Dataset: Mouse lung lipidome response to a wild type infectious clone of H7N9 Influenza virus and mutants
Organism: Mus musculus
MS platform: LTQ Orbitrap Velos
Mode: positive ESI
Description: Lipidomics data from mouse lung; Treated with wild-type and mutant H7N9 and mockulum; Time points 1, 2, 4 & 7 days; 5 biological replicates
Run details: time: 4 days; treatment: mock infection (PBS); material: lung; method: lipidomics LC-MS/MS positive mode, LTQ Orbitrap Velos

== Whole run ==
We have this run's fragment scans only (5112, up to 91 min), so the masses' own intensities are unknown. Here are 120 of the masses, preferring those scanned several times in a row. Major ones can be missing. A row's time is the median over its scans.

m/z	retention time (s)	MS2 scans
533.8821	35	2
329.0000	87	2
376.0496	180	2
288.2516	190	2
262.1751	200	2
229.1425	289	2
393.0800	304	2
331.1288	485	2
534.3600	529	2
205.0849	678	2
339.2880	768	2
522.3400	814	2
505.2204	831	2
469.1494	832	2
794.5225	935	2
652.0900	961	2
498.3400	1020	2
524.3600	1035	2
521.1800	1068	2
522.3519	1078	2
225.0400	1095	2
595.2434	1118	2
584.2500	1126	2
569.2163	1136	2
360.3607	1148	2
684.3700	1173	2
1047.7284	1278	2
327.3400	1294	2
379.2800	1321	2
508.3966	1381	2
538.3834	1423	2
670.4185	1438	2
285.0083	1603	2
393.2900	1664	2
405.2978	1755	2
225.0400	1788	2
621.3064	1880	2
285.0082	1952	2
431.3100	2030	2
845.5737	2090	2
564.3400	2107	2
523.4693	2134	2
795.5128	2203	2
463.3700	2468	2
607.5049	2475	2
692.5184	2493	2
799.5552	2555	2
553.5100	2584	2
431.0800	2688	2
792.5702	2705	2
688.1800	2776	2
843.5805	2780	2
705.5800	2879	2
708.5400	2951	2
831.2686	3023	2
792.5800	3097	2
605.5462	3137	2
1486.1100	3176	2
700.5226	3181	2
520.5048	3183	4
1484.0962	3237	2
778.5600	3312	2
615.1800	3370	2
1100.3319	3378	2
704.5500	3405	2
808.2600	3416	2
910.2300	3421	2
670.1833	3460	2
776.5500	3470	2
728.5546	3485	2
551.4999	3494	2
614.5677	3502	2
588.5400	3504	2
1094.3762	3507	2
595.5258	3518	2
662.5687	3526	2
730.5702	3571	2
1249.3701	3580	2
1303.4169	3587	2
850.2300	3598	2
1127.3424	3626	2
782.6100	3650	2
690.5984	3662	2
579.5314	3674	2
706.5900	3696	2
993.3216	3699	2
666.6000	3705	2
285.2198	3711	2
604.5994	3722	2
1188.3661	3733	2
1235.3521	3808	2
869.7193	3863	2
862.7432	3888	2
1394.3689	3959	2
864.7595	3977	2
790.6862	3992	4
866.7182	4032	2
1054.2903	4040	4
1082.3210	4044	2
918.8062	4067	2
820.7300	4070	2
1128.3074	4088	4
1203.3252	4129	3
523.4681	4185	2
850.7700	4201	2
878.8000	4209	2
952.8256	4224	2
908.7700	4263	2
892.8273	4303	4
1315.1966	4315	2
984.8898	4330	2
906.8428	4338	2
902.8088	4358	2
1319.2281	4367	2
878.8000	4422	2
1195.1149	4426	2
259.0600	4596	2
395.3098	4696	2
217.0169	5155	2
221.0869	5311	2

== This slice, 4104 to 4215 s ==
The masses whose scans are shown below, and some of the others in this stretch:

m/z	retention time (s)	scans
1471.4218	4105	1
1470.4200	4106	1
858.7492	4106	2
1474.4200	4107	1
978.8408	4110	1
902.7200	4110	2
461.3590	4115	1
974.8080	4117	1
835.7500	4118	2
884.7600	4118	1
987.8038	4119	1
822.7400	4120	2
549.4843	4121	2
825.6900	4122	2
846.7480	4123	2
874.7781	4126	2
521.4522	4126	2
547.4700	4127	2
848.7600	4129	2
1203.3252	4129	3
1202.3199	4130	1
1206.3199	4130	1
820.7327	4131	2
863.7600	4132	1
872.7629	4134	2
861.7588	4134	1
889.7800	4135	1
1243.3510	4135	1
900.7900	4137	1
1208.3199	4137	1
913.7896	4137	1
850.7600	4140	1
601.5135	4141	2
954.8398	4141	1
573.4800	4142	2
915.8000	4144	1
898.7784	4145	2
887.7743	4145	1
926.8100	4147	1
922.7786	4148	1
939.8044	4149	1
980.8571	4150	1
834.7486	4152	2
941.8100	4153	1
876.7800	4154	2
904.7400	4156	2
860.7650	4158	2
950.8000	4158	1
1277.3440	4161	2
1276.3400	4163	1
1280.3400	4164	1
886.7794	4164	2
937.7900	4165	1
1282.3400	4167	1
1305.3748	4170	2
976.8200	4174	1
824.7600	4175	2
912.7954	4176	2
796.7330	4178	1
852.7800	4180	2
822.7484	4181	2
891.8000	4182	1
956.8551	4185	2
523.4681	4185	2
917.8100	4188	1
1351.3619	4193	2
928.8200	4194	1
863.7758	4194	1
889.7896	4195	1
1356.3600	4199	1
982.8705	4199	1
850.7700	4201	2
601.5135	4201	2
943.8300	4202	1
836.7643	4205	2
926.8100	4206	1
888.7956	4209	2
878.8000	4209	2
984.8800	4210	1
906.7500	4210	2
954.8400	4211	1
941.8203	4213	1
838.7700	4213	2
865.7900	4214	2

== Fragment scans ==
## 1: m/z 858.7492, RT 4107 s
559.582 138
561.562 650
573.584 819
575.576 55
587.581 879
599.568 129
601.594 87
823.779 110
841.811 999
Best ion formula, uncertain: C54H100NO6+.

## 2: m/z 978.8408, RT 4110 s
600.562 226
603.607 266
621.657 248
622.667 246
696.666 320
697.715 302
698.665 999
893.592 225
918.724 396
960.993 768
Best ion formula, uncertain: C63H112NO6+.

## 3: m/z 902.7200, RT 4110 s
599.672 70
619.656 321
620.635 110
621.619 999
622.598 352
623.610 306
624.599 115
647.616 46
Best ion formula, uncertain: C58H96NO6+. A better scan would help confirm this. Confidence 0.69.
Annotated peaks:
621.619 C44H79N+•
623.610 C44H79O+

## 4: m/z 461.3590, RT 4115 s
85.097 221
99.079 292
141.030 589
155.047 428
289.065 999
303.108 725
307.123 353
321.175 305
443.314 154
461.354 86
Best ion formula, uncertain: C29H49O4+. A better scan would help confirm this. Much of the strong signal is not assigned to this ion.

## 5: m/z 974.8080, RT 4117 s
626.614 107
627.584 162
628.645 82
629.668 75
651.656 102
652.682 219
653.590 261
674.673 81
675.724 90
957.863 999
Best ion formula, uncertain: C63H108NO6+. A better scan would help confirm this.

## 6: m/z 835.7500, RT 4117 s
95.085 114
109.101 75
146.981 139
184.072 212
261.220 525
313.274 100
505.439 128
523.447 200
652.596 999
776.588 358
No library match. No formula scored well. By mass alone: 109.101 C8H13+, 95.085 C7H11+.

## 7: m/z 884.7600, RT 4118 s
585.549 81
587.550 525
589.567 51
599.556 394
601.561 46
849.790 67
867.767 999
Best ion formula, uncertain: C56H102NO6+. A better scan would help confirm this. Confidence 0.67.
Annotated peaks:
589.567 C43H73+
599.556 C37H75O5+
867.767 C56H101NO5+•

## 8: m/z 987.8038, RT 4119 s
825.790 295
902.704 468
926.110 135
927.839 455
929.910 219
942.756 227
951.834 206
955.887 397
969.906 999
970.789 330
Best ion formula, uncertain: C56H112N2O9P+.

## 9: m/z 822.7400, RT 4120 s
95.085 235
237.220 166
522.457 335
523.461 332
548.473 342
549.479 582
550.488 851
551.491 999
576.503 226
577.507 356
Best ion formula, uncertain: C51H98NO6+. The selected precursor is its M+2 isotope peak.

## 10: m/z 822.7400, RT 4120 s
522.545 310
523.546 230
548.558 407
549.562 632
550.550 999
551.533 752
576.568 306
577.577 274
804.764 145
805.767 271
Best ion formula, uncertain: C51H98NO6+. The selected precursor is its M+2 isotope peak.

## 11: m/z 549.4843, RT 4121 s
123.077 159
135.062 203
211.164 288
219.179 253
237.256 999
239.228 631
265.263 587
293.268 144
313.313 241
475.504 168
Best ion formula, uncertain: C35H65O4+.

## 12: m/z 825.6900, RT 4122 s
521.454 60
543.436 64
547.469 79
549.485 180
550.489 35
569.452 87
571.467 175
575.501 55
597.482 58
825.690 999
Best ion formula, uncertain: C51H94NaO6+.
Annotated peaks:
569.452 C35H62NaO4+
597.482 C37H66NaO4+
825.690 precursor

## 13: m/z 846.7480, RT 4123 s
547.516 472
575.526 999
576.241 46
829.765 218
Composition C53H100NO6+; not identified further. Confidence 0.98. Class: Glycerolipids. A better scan would help confirm this.
Annotated peaks:
575.526 C37H69NO3+•

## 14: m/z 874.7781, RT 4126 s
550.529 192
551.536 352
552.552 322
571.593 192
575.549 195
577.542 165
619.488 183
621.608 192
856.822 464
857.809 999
Composition C55H104NO6+; not identified further. A better scan would help confirm this.

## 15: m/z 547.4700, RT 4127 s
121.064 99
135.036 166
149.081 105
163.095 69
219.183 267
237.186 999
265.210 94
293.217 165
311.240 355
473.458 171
Composition C35H63O4+; not identified further. A better scan would help confirm this.

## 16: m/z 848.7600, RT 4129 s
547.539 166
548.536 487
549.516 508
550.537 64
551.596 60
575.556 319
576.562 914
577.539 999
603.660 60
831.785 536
Best ion formula, uncertain: C53H102NO6+. A better scan would help confirm this.

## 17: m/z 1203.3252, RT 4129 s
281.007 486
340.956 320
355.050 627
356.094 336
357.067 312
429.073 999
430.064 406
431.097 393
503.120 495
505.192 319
Reads as siloxane background ion. A better scan would help confirm this. Confidence 0.93.

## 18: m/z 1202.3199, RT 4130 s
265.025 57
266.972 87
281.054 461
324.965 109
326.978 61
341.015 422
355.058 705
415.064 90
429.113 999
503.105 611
Reads as siloxane background ion. A better scan would help confirm this. Confidence 0.93.

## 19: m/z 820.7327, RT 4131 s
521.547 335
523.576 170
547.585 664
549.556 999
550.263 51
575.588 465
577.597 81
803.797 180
Composition C51H98NO6+; not identified further. A better scan would help confirm this.

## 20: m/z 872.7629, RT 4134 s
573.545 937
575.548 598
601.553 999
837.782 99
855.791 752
Composition C55H102NO6+; not identified further. A better scan would help confirm this. Confidence 0.93.
Annotated peaks:
601.553 C40H73O3+

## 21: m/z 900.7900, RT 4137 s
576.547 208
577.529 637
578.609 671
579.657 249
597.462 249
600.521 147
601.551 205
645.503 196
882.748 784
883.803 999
Best ion formula, uncertain: C57H104NO6+. The selected precursor is its M+2 isotope peak.

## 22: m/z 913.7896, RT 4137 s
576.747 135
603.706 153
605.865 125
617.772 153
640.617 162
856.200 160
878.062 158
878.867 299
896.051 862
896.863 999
Best ion formula, uncertain: C57H105N2O6+. Another ion of the same compound would help confirm this.

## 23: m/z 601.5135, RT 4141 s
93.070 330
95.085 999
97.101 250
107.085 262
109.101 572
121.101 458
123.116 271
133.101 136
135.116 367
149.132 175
Likely formula C39H70O5 ([M+H-H2O]+, ion C39H69O4+). Confidence 0.83.
Annotated peaks:
93.070 C7H9+
95.085 C7H11+
97.101 C7H13+
107.085 C8H11+
109.101 C8H13+
121.101 C9H13+
123.116 C9H15+
133.101 C10H13+
135.116 C10H15+
149.132 C11H17+

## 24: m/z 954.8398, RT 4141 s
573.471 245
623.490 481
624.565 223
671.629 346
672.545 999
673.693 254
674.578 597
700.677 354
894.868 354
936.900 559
Best ion formula, uncertain: C61H112NO6+.

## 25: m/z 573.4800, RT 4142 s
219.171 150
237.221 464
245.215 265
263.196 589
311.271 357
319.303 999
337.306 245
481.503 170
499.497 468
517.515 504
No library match. No formula scored well.

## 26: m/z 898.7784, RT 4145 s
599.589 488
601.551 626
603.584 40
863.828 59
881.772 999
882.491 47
Best ion formula, uncertain: C57H104NO6+.

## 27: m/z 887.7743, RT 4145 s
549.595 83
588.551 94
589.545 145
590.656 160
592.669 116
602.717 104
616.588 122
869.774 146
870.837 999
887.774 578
Best ion formula, uncertain: C55H103N2O6+. Another ion of the same compound would help confirm this.

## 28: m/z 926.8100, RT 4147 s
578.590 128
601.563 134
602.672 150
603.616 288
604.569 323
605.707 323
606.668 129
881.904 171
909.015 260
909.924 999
Best ion formula, uncertain: C59H108NO6+.

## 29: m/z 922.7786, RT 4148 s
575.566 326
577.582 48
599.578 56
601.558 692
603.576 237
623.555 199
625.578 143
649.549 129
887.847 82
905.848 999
Best ion formula, uncertain: C59H104NO6+.

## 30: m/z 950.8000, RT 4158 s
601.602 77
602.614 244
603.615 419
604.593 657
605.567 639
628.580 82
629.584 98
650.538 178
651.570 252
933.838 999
Best ion formula, uncertain: C61H106NO6+. The selected precursor is its M+2 isotope peak.

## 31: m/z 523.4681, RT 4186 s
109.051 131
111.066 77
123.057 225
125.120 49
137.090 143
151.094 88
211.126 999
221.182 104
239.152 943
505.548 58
Composition C33H63O4+; not identified further. A better scan would help confirm this.

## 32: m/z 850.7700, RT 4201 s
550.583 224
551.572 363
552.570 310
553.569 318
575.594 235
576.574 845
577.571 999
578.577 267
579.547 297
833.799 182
Composition C53H102NO6+; not identified further. The selected precursor is its M+2 isotope peak.

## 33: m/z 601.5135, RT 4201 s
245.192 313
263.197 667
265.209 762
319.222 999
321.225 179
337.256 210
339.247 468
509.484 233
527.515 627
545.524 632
Best ion formula, uncertain: C39H69O4+. A better scan would help confirm this. Much of the strong signal is not assigned to this ion.

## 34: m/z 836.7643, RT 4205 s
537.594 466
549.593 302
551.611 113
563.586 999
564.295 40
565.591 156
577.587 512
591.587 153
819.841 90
Composition C52H102NO6+; not identified further. Confidence 0.98. Class: Glycerolipids. A better scan would help confirm this.
Annotated peaks:
537.594 C37H77O+
549.593 C38H77O+
551.611 C38H79O+
577.587 C39H77O2+

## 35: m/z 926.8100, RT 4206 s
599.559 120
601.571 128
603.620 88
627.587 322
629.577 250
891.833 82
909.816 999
Best ion formula, uncertain: C59H108NO6+.

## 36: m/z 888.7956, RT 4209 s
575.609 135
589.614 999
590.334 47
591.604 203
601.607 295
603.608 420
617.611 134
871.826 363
Best ion formula, uncertain: C56H106NO6+. A better scan would help confirm this. Confidence 0.77.
Annotated peaks:
575.609 C40H79O+
591.604 C40H79O2+
603.608 C41H79O2+

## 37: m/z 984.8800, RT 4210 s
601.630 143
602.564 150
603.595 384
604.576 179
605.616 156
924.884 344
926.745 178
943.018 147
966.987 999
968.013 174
Best ion formula, uncertain: C63H116NO6+. The selected precursor is its M+2 isotope peak.

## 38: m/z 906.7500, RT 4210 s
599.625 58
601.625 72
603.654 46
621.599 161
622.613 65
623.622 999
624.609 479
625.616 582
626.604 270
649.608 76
Best ion formula, uncertain: C58H100NO6+. A better scan would help confirm this.

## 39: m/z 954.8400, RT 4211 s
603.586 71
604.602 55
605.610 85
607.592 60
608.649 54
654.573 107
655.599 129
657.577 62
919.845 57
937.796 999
Best ion formula, uncertain: C61H112NO6+. Much of the strong signal is not assigned to this ion.

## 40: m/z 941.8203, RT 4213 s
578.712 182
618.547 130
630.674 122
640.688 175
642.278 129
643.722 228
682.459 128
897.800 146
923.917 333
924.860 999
Best ion formula, uncertain: C59H109N2O6+. Another ion of the same compound would help confirm this.

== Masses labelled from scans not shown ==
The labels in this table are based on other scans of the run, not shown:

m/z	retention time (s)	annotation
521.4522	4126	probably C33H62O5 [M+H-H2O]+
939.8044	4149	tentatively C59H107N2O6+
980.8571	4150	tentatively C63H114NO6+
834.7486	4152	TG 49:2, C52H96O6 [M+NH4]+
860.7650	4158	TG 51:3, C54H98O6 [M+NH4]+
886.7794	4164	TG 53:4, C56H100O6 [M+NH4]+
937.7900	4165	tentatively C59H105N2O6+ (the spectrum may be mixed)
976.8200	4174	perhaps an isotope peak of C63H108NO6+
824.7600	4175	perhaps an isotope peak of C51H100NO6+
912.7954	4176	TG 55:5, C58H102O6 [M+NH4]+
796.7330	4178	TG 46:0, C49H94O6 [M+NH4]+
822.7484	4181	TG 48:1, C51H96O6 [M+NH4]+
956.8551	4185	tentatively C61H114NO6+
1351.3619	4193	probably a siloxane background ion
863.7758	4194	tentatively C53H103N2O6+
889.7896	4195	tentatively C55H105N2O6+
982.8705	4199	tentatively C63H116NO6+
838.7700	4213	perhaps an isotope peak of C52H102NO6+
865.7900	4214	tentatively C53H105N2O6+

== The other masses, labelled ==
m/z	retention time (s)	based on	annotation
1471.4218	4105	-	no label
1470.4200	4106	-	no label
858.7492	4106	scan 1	tentatively C54H100NO6+
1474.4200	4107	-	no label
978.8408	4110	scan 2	tentatively C63H112NO6+
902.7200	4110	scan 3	tentatively C58H96NO6+
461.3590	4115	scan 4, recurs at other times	tentatively C29H49O4+ (the spectrum may be mixed) (perhaps background, or a peak's tail)
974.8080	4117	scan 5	tentatively C63H108NO6+
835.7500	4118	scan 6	no label
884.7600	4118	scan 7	tentatively C56H102NO6+
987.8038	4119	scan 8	tentatively C56H112N2O9P+
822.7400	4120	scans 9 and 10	perhaps an isotope peak of C51H98NO6+
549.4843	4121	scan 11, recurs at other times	tentatively C35H65O4+ (perhaps background, or a peak's tail)
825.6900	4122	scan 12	tentatively C51H94NaO6+
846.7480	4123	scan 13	probably C53H100NO6+
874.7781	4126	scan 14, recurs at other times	probably C55H104NO6+ (perhaps background, or a peak's tail)
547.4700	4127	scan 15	probably C35H63O4+
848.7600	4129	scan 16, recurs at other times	tentatively C53H102NO6+ (perhaps background, or a peak's tail)
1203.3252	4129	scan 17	probably a siloxane background ion
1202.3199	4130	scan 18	probably a siloxane background ion
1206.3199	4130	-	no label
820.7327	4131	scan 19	probably C51H98NO6+
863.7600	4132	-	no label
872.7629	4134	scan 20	probably C55H102NO6+
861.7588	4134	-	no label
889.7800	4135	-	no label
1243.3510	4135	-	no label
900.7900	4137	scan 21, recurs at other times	perhaps an isotope peak of C57H104NO6+ (perhaps background, or a peak's tail)
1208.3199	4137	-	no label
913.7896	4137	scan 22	tentatively C57H105N2O6+
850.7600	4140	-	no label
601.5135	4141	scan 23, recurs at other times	probably C39H70O5 [M+H-H2O]+ (perhaps background, or a peak's tail)
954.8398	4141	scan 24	tentatively C61H112NO6+
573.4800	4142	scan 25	no label
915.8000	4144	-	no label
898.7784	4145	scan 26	tentatively C57H104NO6+
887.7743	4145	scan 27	tentatively C55H103N2O6+
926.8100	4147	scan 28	tentatively C59H108NO6+
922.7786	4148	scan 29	tentatively C59H104NO6+
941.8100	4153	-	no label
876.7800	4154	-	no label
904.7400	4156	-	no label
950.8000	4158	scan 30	perhaps an isotope peak of C61H106NO6+
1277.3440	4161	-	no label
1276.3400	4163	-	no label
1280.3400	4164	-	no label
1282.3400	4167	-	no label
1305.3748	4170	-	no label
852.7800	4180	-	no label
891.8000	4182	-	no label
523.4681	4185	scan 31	probably C33H63O4+
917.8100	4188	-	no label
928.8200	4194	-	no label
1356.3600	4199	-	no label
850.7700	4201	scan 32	perhaps an isotope peak of C53H102NO6+
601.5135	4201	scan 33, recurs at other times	tentatively C39H69O4+ (the spectrum may be mixed) (perhaps background, or a peak's tail)
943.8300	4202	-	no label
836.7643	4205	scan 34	probably C52H102NO6+
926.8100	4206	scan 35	tentatively C59H108NO6+
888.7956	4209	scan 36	tentatively C56H106NO6+
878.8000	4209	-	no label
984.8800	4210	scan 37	perhaps an isotope peak of C63H116NO6+
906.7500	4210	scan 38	tentatively C58H100NO6+
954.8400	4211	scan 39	tentatively C61H112NO6+ (the spectrum may be mixed)
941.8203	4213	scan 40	tentatively C59H109N2O6+